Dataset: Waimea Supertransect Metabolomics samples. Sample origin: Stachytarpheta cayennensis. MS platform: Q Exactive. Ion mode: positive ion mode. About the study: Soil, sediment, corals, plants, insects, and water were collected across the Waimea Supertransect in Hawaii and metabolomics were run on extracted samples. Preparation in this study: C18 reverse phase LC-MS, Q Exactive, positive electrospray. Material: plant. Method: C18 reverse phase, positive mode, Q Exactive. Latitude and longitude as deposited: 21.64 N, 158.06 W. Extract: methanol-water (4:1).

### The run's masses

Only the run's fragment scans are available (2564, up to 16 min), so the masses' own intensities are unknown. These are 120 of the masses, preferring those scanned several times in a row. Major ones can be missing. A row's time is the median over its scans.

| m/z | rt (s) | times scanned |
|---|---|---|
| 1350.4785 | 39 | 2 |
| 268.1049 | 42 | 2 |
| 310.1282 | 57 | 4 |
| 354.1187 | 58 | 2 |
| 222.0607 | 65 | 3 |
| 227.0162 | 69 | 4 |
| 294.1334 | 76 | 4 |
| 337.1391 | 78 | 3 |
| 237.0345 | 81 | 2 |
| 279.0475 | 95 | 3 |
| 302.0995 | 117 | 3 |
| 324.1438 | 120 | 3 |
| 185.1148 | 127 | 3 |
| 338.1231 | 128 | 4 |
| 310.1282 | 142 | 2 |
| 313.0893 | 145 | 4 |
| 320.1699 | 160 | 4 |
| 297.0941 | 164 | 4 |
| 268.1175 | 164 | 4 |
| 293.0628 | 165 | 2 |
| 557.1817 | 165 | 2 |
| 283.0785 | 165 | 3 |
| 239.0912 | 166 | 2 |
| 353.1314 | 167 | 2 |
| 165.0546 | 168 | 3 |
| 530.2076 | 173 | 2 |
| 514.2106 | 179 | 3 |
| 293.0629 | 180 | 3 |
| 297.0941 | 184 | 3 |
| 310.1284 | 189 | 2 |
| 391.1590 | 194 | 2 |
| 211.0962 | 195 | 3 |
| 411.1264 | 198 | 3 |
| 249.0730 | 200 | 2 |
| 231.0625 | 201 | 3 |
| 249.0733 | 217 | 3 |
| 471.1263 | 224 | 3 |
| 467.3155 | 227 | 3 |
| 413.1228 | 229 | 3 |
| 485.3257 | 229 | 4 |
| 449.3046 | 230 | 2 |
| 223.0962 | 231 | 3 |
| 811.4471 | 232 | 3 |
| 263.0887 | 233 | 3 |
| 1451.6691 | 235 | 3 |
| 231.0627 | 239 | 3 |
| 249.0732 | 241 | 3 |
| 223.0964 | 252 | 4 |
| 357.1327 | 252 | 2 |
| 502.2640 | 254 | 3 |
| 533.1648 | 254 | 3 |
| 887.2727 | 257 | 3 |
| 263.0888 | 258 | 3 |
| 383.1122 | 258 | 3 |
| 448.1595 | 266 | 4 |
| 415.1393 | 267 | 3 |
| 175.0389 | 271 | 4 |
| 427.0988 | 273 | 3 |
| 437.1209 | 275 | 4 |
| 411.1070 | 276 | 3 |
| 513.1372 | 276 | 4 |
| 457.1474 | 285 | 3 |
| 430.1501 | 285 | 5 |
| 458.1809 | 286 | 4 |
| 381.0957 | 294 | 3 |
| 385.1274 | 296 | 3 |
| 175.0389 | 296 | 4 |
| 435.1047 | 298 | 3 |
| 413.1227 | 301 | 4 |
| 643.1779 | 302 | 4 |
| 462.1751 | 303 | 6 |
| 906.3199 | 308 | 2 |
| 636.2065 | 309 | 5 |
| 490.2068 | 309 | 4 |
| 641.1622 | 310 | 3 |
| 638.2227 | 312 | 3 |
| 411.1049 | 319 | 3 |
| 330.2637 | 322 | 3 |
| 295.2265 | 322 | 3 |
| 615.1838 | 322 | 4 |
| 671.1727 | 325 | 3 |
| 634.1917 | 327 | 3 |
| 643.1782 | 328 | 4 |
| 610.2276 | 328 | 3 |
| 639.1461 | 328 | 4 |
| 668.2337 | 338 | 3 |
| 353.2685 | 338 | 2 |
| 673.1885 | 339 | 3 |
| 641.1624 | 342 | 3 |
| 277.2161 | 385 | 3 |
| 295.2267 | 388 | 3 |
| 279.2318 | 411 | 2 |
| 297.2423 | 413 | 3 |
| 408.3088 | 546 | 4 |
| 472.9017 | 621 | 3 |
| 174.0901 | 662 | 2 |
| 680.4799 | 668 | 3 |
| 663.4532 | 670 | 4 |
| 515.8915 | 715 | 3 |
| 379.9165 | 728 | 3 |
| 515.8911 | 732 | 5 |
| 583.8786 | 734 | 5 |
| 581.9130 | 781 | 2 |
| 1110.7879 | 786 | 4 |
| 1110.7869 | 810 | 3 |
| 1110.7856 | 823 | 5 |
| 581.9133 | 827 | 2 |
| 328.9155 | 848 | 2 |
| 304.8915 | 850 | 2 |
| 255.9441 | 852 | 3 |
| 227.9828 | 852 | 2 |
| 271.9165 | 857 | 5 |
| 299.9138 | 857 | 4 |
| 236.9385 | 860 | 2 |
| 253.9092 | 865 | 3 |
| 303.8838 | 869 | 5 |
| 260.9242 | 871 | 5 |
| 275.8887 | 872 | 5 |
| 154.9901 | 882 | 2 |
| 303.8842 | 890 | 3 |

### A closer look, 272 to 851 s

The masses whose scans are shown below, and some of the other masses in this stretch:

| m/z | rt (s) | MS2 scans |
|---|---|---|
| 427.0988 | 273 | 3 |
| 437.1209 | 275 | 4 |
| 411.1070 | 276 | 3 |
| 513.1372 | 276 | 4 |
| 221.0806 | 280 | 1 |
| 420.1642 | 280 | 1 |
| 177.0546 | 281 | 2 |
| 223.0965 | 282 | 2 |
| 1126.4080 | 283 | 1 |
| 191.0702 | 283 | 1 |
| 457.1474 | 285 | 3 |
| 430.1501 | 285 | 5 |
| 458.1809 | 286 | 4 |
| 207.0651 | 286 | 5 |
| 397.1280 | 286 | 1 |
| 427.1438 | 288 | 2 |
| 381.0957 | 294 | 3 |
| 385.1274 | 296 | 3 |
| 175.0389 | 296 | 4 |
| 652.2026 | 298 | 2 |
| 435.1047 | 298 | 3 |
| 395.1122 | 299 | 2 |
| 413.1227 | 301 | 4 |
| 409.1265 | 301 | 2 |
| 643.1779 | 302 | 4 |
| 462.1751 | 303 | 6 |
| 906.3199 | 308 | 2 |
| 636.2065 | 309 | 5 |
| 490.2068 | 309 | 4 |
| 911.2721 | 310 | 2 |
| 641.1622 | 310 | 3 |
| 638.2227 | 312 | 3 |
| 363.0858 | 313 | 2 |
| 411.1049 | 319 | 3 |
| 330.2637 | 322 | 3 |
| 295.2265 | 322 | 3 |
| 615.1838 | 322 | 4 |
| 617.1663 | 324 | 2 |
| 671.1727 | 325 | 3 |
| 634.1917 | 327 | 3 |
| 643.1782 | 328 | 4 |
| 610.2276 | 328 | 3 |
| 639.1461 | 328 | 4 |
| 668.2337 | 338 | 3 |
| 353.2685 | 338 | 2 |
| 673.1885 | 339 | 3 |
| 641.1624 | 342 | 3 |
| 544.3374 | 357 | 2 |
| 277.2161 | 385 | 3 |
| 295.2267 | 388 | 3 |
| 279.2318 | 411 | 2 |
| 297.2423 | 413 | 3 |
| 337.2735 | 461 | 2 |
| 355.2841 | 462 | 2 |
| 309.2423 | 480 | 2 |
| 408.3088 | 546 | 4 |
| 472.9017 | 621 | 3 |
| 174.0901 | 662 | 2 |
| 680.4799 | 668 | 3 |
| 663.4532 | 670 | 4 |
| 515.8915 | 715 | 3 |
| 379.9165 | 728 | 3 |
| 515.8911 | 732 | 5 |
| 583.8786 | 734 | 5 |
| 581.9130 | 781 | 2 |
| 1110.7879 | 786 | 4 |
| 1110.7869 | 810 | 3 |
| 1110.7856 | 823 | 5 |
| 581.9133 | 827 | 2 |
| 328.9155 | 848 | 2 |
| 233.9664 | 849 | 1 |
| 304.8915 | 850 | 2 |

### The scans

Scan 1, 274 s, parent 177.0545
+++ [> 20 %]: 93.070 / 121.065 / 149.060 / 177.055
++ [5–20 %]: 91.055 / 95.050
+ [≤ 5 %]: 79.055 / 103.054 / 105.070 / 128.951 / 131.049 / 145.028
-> The ion is C10H9O3+. Confidence 1.00. Class: Benzofurans.
Peak assignments:
- 91.055 C7H7+ (C3H2O3 lost)
- 93.070 C7H9+ (C3O3 lost)
- 95.050 C6H7O+ (C4H2O2 lost)
- 121.065 C8H9O+ (C2O2 lost)
- 149.060 C9H9O2+ (CO lost)
- 177.055 precursor

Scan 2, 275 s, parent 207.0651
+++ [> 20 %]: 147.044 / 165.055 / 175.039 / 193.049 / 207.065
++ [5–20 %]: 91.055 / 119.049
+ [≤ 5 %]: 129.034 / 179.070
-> The ion is C11H11O4+. Confidence 1.00.
Peak assignments:
- 91.055 C7H7+ (C4H4O4 lost)
- 119.049 C8H7O+ (C3H4O3 lost)
- 147.044 C9H7O2+ (C2H4O2 lost)
- 165.055 C9H9O3+ (C2H2O lost)
- 175.039 C10H7O3+ (CH4O lost)
- 193.049 C10H9O4+ (CH2 lost)
- 207.065 precursor

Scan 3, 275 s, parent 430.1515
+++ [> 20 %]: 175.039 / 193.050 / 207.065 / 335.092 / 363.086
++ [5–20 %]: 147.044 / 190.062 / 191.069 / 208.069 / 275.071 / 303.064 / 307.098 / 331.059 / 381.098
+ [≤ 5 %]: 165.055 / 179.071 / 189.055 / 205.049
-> The ion is C22H24NO8+. Confidence 0.98.
Peak assignments:
- 147.044 C9H7O2+
- 165.055 C9H9O3+
- 175.039 C10H7O3+
- 189.055 C11H9O3+
- 193.050 C10H9O4+
- 205.049 C11H9O4+
- 207.065 C11H11O4+
- 307.098 C19H15O4+ (C3H9NO4 lost)
- 335.092 C20H15O5+
- 363.086 C21H15O6+
- 381.098 C21H17O7+

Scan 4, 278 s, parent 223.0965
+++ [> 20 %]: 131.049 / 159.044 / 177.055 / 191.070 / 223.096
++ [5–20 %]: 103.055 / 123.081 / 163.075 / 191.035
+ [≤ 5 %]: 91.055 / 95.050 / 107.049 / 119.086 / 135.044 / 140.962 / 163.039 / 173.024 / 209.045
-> C12H15O4+; most likely C12H14O4 as [M+H]+. No structure assigned. Confidence 0.91.
Peak assignments:
- 103.055 C8H7+ (C4H8O4 lost)
- 123.081 C8H11O+ (C4H4O3 lost)
- 131.049 C9H7O+ (C3H8O3 lost)
- 159.044 C10H7O2+
- 163.039 C9H7O3+ (C3H8O lost)
- 163.075 C10H11O2+ (C2H4O2 lost)
- 177.055 C10H9O3+ (C2H6O lost)
- 191.070 C11H11O3+ (CH4O lost)
- 223.096 precursor
Ranked candidates for C12H14O4 [M+H]+:
- dimethyl 2-benzylpropanedioate, COC(=O)C(Cc1ccccc1)C(=O)OC 6%
- dimethyl 3,3a,6,6a-tetrahydropentalene-1,4-dicarboxylate, COC(=O)C1=CCC2C(C(=O)OC)=CCC12 4%
- not listed 90%

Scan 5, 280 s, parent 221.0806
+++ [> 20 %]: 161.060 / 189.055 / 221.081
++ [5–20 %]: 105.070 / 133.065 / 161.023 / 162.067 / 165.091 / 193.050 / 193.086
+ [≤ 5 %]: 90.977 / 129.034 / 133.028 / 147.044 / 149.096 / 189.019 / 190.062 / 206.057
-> C12H13O4+; most likely C12H12O4 as [M+H]+. No structure assigned. Confidence 0.77.
Peak assignments:
- 105.070 C8H9+ (C4H4O4 lost)
- 129.034 C9H5O+ (C3H8O3 lost)
- 133.028 C8H5O2+ (C4H8O2 lost)
- 133.065 C9H9O+ (C3H4O3 lost)
- 147.044 C9H7O2+ (C3H6O2 lost)
- 149.096 C10H13O+ (C2O3 lost)
- 161.023 C9H5O3+ (C3H8O lost)
- 161.060 C10H9O2+ (C2H4O2 lost)
- 162.067 C10H10O2+•
- 165.091 C10H13O2+ (C2O2 lost)
- 189.055 C11H9O3+ (CH4O lost)
- 193.050 C10H9O4+ (C2H4 lost)
- 193.086 C11H13O3+ (CO lost)
- 206.057 C11H10O4+•
- 221.081 precursor

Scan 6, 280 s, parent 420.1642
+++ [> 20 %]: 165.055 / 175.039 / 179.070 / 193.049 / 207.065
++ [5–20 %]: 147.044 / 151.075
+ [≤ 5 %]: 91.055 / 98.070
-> Ion formula probably C21H26NO8+. Confidence 0.65.
Peak assignments:
- 91.055 C7H7+
- 147.044 C9H7O2+
- 151.075 C9H11O2+
- 165.055 C9H9O3+
- 175.039 C10H7O3+
- 179.070 C10H11O3+
- 193.049 C10H9O4+
- 207.065 C11H11O4+

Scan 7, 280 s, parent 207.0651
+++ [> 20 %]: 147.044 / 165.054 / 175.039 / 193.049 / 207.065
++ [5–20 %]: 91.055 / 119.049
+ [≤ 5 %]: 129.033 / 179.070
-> The ion is C11H11O4+. Confidence 1.00.
Peak assignments:
- 91.055 C7H7+ (C4H4O4 lost)
- 119.049 C8H7O+ (C3H4O3 lost)
- 147.044 C9H7O2+ (C2H4O2 lost)
- 165.054 C9H9O3+ (C2H2O lost)
- 175.039 C10H7O3+ (CH4O lost)
- 193.049 C10H9O4+ (CH2 lost)
- 207.065 precursor

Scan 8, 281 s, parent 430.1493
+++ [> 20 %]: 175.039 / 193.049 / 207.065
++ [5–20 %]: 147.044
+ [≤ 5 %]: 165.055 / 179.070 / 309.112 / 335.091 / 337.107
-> The ion is C22H24NO8+. Confidence 0.98.
Peak assignments:
- 147.044 C9H7O2+
- 175.039 C10H7O3+
- 193.049 C10H9O4+
- 207.065 C11H11O4+

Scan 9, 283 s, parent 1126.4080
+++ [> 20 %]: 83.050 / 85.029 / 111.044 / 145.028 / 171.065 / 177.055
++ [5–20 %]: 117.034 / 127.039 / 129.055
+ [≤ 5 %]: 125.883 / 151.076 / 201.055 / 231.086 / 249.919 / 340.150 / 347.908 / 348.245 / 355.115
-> Fragments with one fitting formula: 129.055 C6H9O3+, 127.039 C6H7O3+, 111.044 C6H7O2+, 85.029 C4H5O2+, 83.050 C5H7O+.

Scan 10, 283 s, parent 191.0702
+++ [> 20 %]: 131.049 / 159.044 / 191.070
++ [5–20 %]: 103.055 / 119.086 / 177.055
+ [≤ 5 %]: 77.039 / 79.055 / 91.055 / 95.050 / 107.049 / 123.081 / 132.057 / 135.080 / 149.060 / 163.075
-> The ion is C11H11O3+. Confidence 1.00.
Peak assignments:
- 91.055 C7H7+ (C4H4O3 lost)
- 95.050 C6H7O+ (C5H4O2 lost)
- 103.055 C8H7+ (C3H4O3 lost)
- 119.086 C9H11+ (C2O3 lost)
- 131.049 C9H7O+ (C2H4O2 lost)
- 159.044 C10H7O2+ (CH4O lost)
- 177.055 C10H9O3+ (CH2 lost)
- 191.070 precursor

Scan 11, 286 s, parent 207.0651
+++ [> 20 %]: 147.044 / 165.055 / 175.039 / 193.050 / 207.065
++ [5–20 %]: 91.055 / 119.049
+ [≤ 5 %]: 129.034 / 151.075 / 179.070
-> The ion is C11H11O4+. Confidence 1.00.
Peak assignments:
- 91.055 C7H7+ (C4H4O4 lost)
- 119.049 C8H7O+ (C3H4O3 lost)
- 147.044 C9H7O2+ (C2H4O2 lost)
- 165.055 C9H9O3+ (C2H2O lost)
- 175.039 C10H7O3+ (CH4O lost)
- 179.070 C10H11O3+ (CO lost)
- 193.050 C10H9O4+ (CH2 lost)
- 207.065 precursor

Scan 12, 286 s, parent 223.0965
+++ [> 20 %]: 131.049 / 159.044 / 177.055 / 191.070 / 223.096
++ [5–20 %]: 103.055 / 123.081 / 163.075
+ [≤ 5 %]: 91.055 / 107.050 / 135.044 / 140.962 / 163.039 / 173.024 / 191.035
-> C12H15O4+; most likely C12H14O4 as [M+H]+. No structure assigned. Confidence 0.91.
Peak assignments:
- 103.055 C8H7+ (C4H8O4 lost)
- 123.081 C8H11O+ (C4H4O3 lost)
- 131.049 C9H7O+ (C3H8O3 lost)
- 159.044 C10H7O2+
- 163.075 C10H11O2+ (C2H4O2 lost)
- 177.055 C10H9O3+ (C2H6O lost)
- 191.070 C11H11O3+ (CH4O lost)
- 223.096 precursor
Ranked candidates for C12H14O4 [M+H]+:
- dimethyl 2-benzylpropanedioate, COC(=O)C(Cc1ccccc1)C(=O)OC 6%
- dimethyl 3,3a,6,6a-tetrahydropentalene-1,4-dicarboxylate, COC(=O)C1=CCC2C(C(=O)OC)=CCC12 4%
- not listed 90%

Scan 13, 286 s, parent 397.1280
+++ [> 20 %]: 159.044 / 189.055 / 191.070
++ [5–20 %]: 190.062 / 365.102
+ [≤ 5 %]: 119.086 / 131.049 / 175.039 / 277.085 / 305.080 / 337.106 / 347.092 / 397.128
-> The ion is C22H21O7+. Confidence 0.99.
Peak assignments:
- 131.049 C9H7O+
- 159.044 C10H7O2+
- 175.039 C10H7O3+
- 189.055 C11H9O3+
- 190.062 C11H10O3+•
- 191.070 C11H11O3+
- 365.102 C21H17O6+ (CH4O lost)
- 397.128 precursor

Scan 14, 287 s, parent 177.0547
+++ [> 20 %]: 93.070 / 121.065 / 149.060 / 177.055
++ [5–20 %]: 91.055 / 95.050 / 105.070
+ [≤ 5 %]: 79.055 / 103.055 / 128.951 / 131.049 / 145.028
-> The ion is C10H9O3+. Confidence 1.00. Class: Benzofurans.
Peak assignments:
- 91.055 C7H7+ (C3H2O3 lost)
- 93.070 C7H9+ (C3O3 lost)
- 95.050 C6H7O+ (C4H2O2 lost)
- 105.070 C8H9+ (C2O3 lost)
- 121.065 C8H9O+ (C2O2 lost)
- 149.060 C9H9O2+ (CO lost)
- 177.055 precursor

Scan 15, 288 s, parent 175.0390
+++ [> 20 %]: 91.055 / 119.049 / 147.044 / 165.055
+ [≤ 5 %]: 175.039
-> The ion is C10H7O3+. Confidence 1.00.
Peak assignments:
- 91.055 C7H7+ (C3O3 lost)
- 119.049 C8H7O+ (C2O2 lost)
- 147.044 C9H7O2+ (CO lost)
- 175.039 precursor

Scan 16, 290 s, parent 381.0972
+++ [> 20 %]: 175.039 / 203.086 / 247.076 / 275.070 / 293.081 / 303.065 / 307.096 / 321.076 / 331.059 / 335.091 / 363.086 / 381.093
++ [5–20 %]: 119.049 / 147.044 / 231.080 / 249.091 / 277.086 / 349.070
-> The ion is C21H17O7+. Confidence 0.99.
Peak assignments:
- 119.049 C8H7O+
- 147.044 C9H7O2+
- 175.039 C10H7O3+
- 203.086 C16H11+ (C5H6O7 lost)
- 231.080 C17H11O+ (C4H6O6 lost)
- 247.076 C17H11O2+ (C4H6O5 lost)
- 249.091 C17H13O2+ (C4H4O5 lost)
- 277.086 C18H13O3+ (C3H4O4 lost)
- 293.081 C18H13O4+ (C3H4O3 lost)
- 303.065 C19H11O4+ (C2H6O3 lost)
- 321.076 C19H13O5+ (C2H4O2 lost)
- 335.091 C20H15O5+ (CH2O2 lost)
- 363.086 C21H15O6+ (H2O lost)

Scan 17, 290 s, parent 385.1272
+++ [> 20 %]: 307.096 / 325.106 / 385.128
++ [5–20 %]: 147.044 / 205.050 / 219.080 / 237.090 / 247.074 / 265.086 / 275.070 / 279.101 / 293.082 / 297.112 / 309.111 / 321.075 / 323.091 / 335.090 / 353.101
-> The ion is C21H21O7+. Confidence 1.00.
Peak assignments:
- 147.044 C9H7O2+
- 205.050 C11H9O4+ (C10H12O3 lost)
- 219.080 C16H11O+ (C5H10O6 lost)
- 237.090 C16H13O2+ (C5H8O5 lost)
- 265.086 C17H13O3+ (C4H8O4 lost)
- 275.070 C18H11O3+
- 279.101 C18H15O3+ (C3H6O4 lost)
- 293.082 C18H13O4+ (C3H8O3 lost)
- 297.112 C18H17O4+ (C3H4O3 lost)
- 307.096 C19H15O4+ (C2H6O3 lost)
- 323.091 C19H15O5+ (C2H6O2 lost)
- 385.128 precursor

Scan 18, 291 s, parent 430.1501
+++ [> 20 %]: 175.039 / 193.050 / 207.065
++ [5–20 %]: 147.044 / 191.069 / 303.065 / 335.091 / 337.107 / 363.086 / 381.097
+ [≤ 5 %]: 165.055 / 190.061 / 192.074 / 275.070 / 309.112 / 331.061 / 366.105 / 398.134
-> The ion is C22H24NO8+. Confidence 0.98.
Peak assignments:
- 147.044 C9H7O2+
- 175.039 C10H7O3+
- 193.050 C10H9O4+
- 207.065 C11H11O4+
- 309.112 C19H17O4+ (C3H7NO4 lost)
- 337.107 C20H17O5+ (C2H7NO3 lost)
- 363.086 C21H15O6+
- 381.097 C21H17O7+

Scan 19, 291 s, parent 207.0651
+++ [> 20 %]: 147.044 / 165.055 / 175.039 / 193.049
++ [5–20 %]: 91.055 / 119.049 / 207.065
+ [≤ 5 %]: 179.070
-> The ion is C11H11O4+. Confidence 1.00.
Peak assignments:
- 91.055 C7H7+ (C4H4O4 lost)
- 119.049 C8H7O+ (C3H4O3 lost)
- 147.044 C9H7O2+ (C2H4O2 lost)
- 165.055 C9H9O3+ (C2H2O lost)
- 175.039 C10H7O3+ (CH4O lost)
- 193.049 C10H9O4+ (CH2 lost)
- 207.065 precursor

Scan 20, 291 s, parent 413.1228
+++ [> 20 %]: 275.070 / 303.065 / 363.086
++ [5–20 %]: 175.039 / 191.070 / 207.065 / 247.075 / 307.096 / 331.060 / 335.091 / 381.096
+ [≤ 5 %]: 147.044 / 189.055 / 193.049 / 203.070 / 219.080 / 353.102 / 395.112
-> The ion is C22H21O8+. Confidence 0.98.
Peak assignments:
- 175.039 C10H7O3+
- 189.055 C11H9O3+
- 191.070 C11H11O3+
- 193.049 C10H9O4+
- 203.070 C12H11O3+
- 207.065 C11H11O4+
- 247.075 C17H11O2+ (C5H10O6 lost)
- 275.070 C18H11O3+ (C4H10O5 lost)
- 303.065 C19H11O4+
- 331.060 C20H11O5+
- 335.091 C20H15O5+ (C2H6O3 lost)
- 363.086 C21H15O6+
- 381.096 C21H17O7+ (CH4O lost)
- 395.112 C22H19O7+ (H2O lost)

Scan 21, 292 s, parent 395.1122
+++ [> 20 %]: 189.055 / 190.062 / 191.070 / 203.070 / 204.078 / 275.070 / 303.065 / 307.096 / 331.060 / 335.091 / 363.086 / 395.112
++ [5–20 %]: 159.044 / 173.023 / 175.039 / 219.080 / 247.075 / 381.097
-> The ion is C22H19O7+. Confidence 0.94.
Peak assignments:
- 159.044 C10H7O2+
- 175.039 C10H7O3+
- 189.055 C11H9O3+
- 190.062 C11H10O3+•
- 191.070 C11H11O3+
- 203.070 C12H11O3+ (C10H8O4 lost)
- 204.078 C12H12O3+•
- 219.080 C16H11O+ (C6H8O6 lost)
- 247.075 C17H11O2+ (C5H8O5 lost)
- 275.070 C18H11O3+ (C4H8O4 lost)
- 303.065 C19H11O4+ (C3H8O3 lost)
- 307.096 C19H15O4+ (C3H4O3 lost)
- 331.060 C20H11O5+
- 335.091 C20H15O5+ (C2H4O2 lost)
- 363.086 C21H15O6+ (CH4O lost)
- 381.097 C21H17O7+ (CH2 lost)
- 395.112 precursor

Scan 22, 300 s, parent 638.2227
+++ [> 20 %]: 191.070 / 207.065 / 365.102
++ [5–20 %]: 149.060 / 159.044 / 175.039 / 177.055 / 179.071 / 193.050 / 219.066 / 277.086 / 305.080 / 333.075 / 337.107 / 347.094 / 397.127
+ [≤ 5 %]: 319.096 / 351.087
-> C33H36NO12+; most likely C33H32O12 as [M+NH4]+. No structure assigned. Confidence 0.88.
Peak assignments:
- 149.060 C9H9O2+
- 159.044 C10H7O2+
- 175.039 C10H7O3+
- 177.055 C10H9O3+
- 179.071 C10H11O3+
- 191.070 C11H11O3+
- 193.050 C10H9O4+
- 207.065 C11H11O4+
- 219.066 C12H11O4+
- 277.086 C18H13O3+
- 337.107 C20H17O5+
- 351.087 C20H15O6+
- 365.102 C21H17O6+

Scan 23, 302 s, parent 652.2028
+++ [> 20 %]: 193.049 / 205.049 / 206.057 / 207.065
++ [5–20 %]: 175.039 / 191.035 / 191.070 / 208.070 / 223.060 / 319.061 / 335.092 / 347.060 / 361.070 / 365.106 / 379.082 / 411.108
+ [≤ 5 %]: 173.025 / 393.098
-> C33H34NO13+; most likely C33H30O13 as [M+NH4]+. No structure assigned. Confidence 0.85.
Peak assignments:
- 175.039 C10H7O3+
- 191.035 C10H7O4+
- 191.070 C11H11O3+
- 193.049 C10H9O4+
- 205.049 C11H9O4+
- 206.057 C11H10O4+•
- 207.065 C11H11O4+
- 223.060 C11H11O5+
- 319.061 C19H11O5+
- 335.092 C20H15O5+
- 361.070 C21H13O6+
- 379.082 C21H15O7+
- 393.098 C22H17O7+
- 411.108 C22H19O8+

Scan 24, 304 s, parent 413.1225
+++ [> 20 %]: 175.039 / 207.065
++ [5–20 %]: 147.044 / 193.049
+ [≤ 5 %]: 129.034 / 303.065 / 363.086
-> Ion formula probably C22H21O8+. Confidence 0.59.
Peak assignments:
- 147.044 C9H7O2+
- 175.039 C10H7O3+
- 193.049 C10H9O4+
- 207.065 C11H11O4+

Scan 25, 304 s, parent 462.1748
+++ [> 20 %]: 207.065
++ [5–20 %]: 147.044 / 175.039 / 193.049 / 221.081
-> C23H28NO9+; most likely C23H24O9 as [M+NH4]+. No structure assigned. Confidence 0.80.
Peak assignments:
- 147.044 C9H7O2+
- 175.039 C10H7O3+
- 193.049 C10H9O4+
- 207.065 C11H11O4+
- 221.081 C12H13O4+

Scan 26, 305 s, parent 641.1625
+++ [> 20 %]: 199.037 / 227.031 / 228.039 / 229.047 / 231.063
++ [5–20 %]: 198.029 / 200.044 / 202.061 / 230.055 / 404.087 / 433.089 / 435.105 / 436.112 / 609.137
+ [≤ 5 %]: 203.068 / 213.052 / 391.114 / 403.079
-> Ion formula probably C33H30NaO12+. Another ion of the same compound would help confirm this. Confidence 0.73.
Peak assignments:
- 199.037 C10H8NaO3+
- 213.052 C11H10NaO3+
- 227.031 C11H8NaO4+
- 228.039 C11H9NaO4+•
- 229.047 C11H10NaO4+
- 231.063 C11H12NaO4+
- 404.087 C21H17NaO7+•
- 433.089 C22H18NaO8+
- 435.105 C22H20NaO8+
- 436.112 C22H21NaO8+•
- 609.137 C32H26NaO11+ (CH4O lost)

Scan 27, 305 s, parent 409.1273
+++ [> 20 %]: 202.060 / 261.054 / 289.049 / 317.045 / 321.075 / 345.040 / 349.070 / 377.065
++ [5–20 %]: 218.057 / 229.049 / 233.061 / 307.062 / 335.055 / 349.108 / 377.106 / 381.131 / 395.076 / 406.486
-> Ion formula probably C21H22NaO7+. A better scan would help confirm this.

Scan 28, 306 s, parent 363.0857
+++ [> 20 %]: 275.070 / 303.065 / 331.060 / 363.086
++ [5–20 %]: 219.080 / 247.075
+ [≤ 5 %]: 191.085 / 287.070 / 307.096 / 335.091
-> Ion formula probably C21H15O6+. Confidence 0.81.
Peak assignments:
- 219.080 C16H11O+ (C5H4O5 lost)
- 247.075 C17H11O2+ (C4H4O4 lost)
- 275.070 C18H11O3+ (C3H4O3 lost)
- 303.065 C19H11O4+ (C2H4O2 lost)
- 331.060 C20H11O5+ (CH4O lost)
- 363.086 precursor

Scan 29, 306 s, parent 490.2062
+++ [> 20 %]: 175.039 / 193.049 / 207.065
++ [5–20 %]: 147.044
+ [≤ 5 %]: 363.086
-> Ion formula probably C25H32NO9+. Confidence 0.51.
Peak assignments:
- 147.044 C9H7O2+
- 175.039 C10H7O3+
- 193.049 C10H9O4+
- 207.065 C11H11O4+

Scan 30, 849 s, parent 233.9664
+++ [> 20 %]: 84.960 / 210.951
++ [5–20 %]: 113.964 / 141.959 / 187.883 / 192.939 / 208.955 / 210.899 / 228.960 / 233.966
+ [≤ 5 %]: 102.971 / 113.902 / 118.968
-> Reads as inorganic or metal-containing ion. Confidence 0.80.

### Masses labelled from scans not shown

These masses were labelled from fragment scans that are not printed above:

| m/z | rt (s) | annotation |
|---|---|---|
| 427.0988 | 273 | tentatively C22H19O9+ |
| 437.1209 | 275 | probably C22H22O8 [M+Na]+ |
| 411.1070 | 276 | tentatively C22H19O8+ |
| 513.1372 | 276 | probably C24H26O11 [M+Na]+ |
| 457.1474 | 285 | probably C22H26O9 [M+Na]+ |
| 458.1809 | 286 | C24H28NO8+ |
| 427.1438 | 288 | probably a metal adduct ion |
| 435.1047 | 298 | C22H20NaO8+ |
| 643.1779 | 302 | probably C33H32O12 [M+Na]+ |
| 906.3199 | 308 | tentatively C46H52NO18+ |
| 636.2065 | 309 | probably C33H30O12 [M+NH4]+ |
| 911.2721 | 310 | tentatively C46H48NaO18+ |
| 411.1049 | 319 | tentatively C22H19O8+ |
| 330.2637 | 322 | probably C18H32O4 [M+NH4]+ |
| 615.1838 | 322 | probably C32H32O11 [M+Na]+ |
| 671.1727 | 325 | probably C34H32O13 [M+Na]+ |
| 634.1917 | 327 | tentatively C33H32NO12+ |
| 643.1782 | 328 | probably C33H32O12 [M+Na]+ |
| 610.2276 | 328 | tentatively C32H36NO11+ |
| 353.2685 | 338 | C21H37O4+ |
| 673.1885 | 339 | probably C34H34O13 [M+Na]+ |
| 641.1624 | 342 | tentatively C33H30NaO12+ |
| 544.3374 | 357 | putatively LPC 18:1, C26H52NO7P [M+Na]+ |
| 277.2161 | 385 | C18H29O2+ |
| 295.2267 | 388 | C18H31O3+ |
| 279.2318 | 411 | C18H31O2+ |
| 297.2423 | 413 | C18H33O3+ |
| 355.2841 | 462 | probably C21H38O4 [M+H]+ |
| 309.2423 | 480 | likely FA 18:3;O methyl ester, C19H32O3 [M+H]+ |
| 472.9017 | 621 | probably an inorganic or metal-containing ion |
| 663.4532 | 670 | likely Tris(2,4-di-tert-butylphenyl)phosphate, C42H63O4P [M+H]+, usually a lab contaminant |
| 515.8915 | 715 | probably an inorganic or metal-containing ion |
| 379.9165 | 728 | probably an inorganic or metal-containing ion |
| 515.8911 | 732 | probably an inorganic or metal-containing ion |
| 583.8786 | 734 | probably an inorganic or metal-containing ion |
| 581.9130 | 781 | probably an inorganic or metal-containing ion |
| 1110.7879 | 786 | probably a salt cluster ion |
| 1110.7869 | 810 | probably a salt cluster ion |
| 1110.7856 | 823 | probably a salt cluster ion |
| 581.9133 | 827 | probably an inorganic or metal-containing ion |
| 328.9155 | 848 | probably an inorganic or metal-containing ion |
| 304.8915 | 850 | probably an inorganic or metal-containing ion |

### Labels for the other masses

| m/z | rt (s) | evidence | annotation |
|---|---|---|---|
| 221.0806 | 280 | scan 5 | probably C12H12O4 [M+H]+ |
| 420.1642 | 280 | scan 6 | tentatively C21H26NO8+ |
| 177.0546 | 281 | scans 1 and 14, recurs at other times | C10H9O3+ (perhaps background, or a peak's tail) |
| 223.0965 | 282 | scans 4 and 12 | probably C12H14O4 [M+H]+ |
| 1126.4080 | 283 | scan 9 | unknown |
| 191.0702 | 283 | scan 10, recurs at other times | C11H11O3+ (perhaps background, or a peak's tail) |
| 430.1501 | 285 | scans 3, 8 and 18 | C22H24NO8+ |
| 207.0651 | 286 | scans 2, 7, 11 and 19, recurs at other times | C11H11O4+ (perhaps background, or a peak's tail) |
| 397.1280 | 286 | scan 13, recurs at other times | C22H21O7+ (perhaps background, or a peak's tail) |
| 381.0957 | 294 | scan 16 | C21H17O7+ |
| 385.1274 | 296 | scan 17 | C21H21O7+ |
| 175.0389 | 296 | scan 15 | C10H7O3+ |
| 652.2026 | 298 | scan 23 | probably C33H30O13 [M+NH4]+ |
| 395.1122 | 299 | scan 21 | C22H19O7+ |
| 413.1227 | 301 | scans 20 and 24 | C22H21O8+ |
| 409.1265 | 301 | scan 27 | tentatively C21H22NaO7+ |
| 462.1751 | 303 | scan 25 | probably C23H24O9 [M+NH4]+ |
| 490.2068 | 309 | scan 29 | tentatively C25H32NO9+ |
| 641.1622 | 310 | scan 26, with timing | probably [M+Na]+ of the molecule that gives 636.2065 (C33H30O12) |
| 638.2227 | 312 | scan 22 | probably C33H32O12 [M+NH4]+ |
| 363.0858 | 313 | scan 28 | tentatively C21H15O6+ |
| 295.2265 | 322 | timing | probably [M+H-H2O]+ of the molecule that gives 330.2637 (C18H32O4) |
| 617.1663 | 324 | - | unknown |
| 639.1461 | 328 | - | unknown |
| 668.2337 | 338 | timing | probably [M+NH4]+ of the molecule that gives 673.1885 (C34H34O13) |
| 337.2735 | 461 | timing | probably [M+H-H2O]+ of the molecule that gives 355.2841 (C21H38O4) |
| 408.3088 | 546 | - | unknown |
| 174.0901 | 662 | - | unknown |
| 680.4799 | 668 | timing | probably [M+NH4]+ of the molecule that gives 663.4532 (likely Tris(2,4-di-tert-butylphenyl)phosphate), usually a lab contaminant |
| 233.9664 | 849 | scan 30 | probably an inorganic or metal-containing ion |

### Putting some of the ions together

- At 309 s, 2 masses probably come from one molecule, C33H30O12: 636.2065 [M+NH4]+ and 641.1622 [M+Na]+.
- At 322 s, 2 masses probably come from one molecule, C18H32O4: 330.2637 [M+NH4]+ and 295.2265 [M+H-H2O]+.
- At 339 s, 2 masses probably come from one molecule, C34H34O13: 673.1885 [M+Na]+ and 668.2337 [M+NH4]+.
- At 462 s, 2 masses probably come from one molecule, C21H38O4: 355.2841 [M+H]+ and 337.2735 [M+H-H2O]+.
- At 670 s, 2 masses probably come from one molecule, likely Tris(2,4-di-tert-butylphenyl)phosphate (C42H63O4P), usually a lab contaminant: 663.4532 [M+H]+ and 680.4799 [M+NH4]+.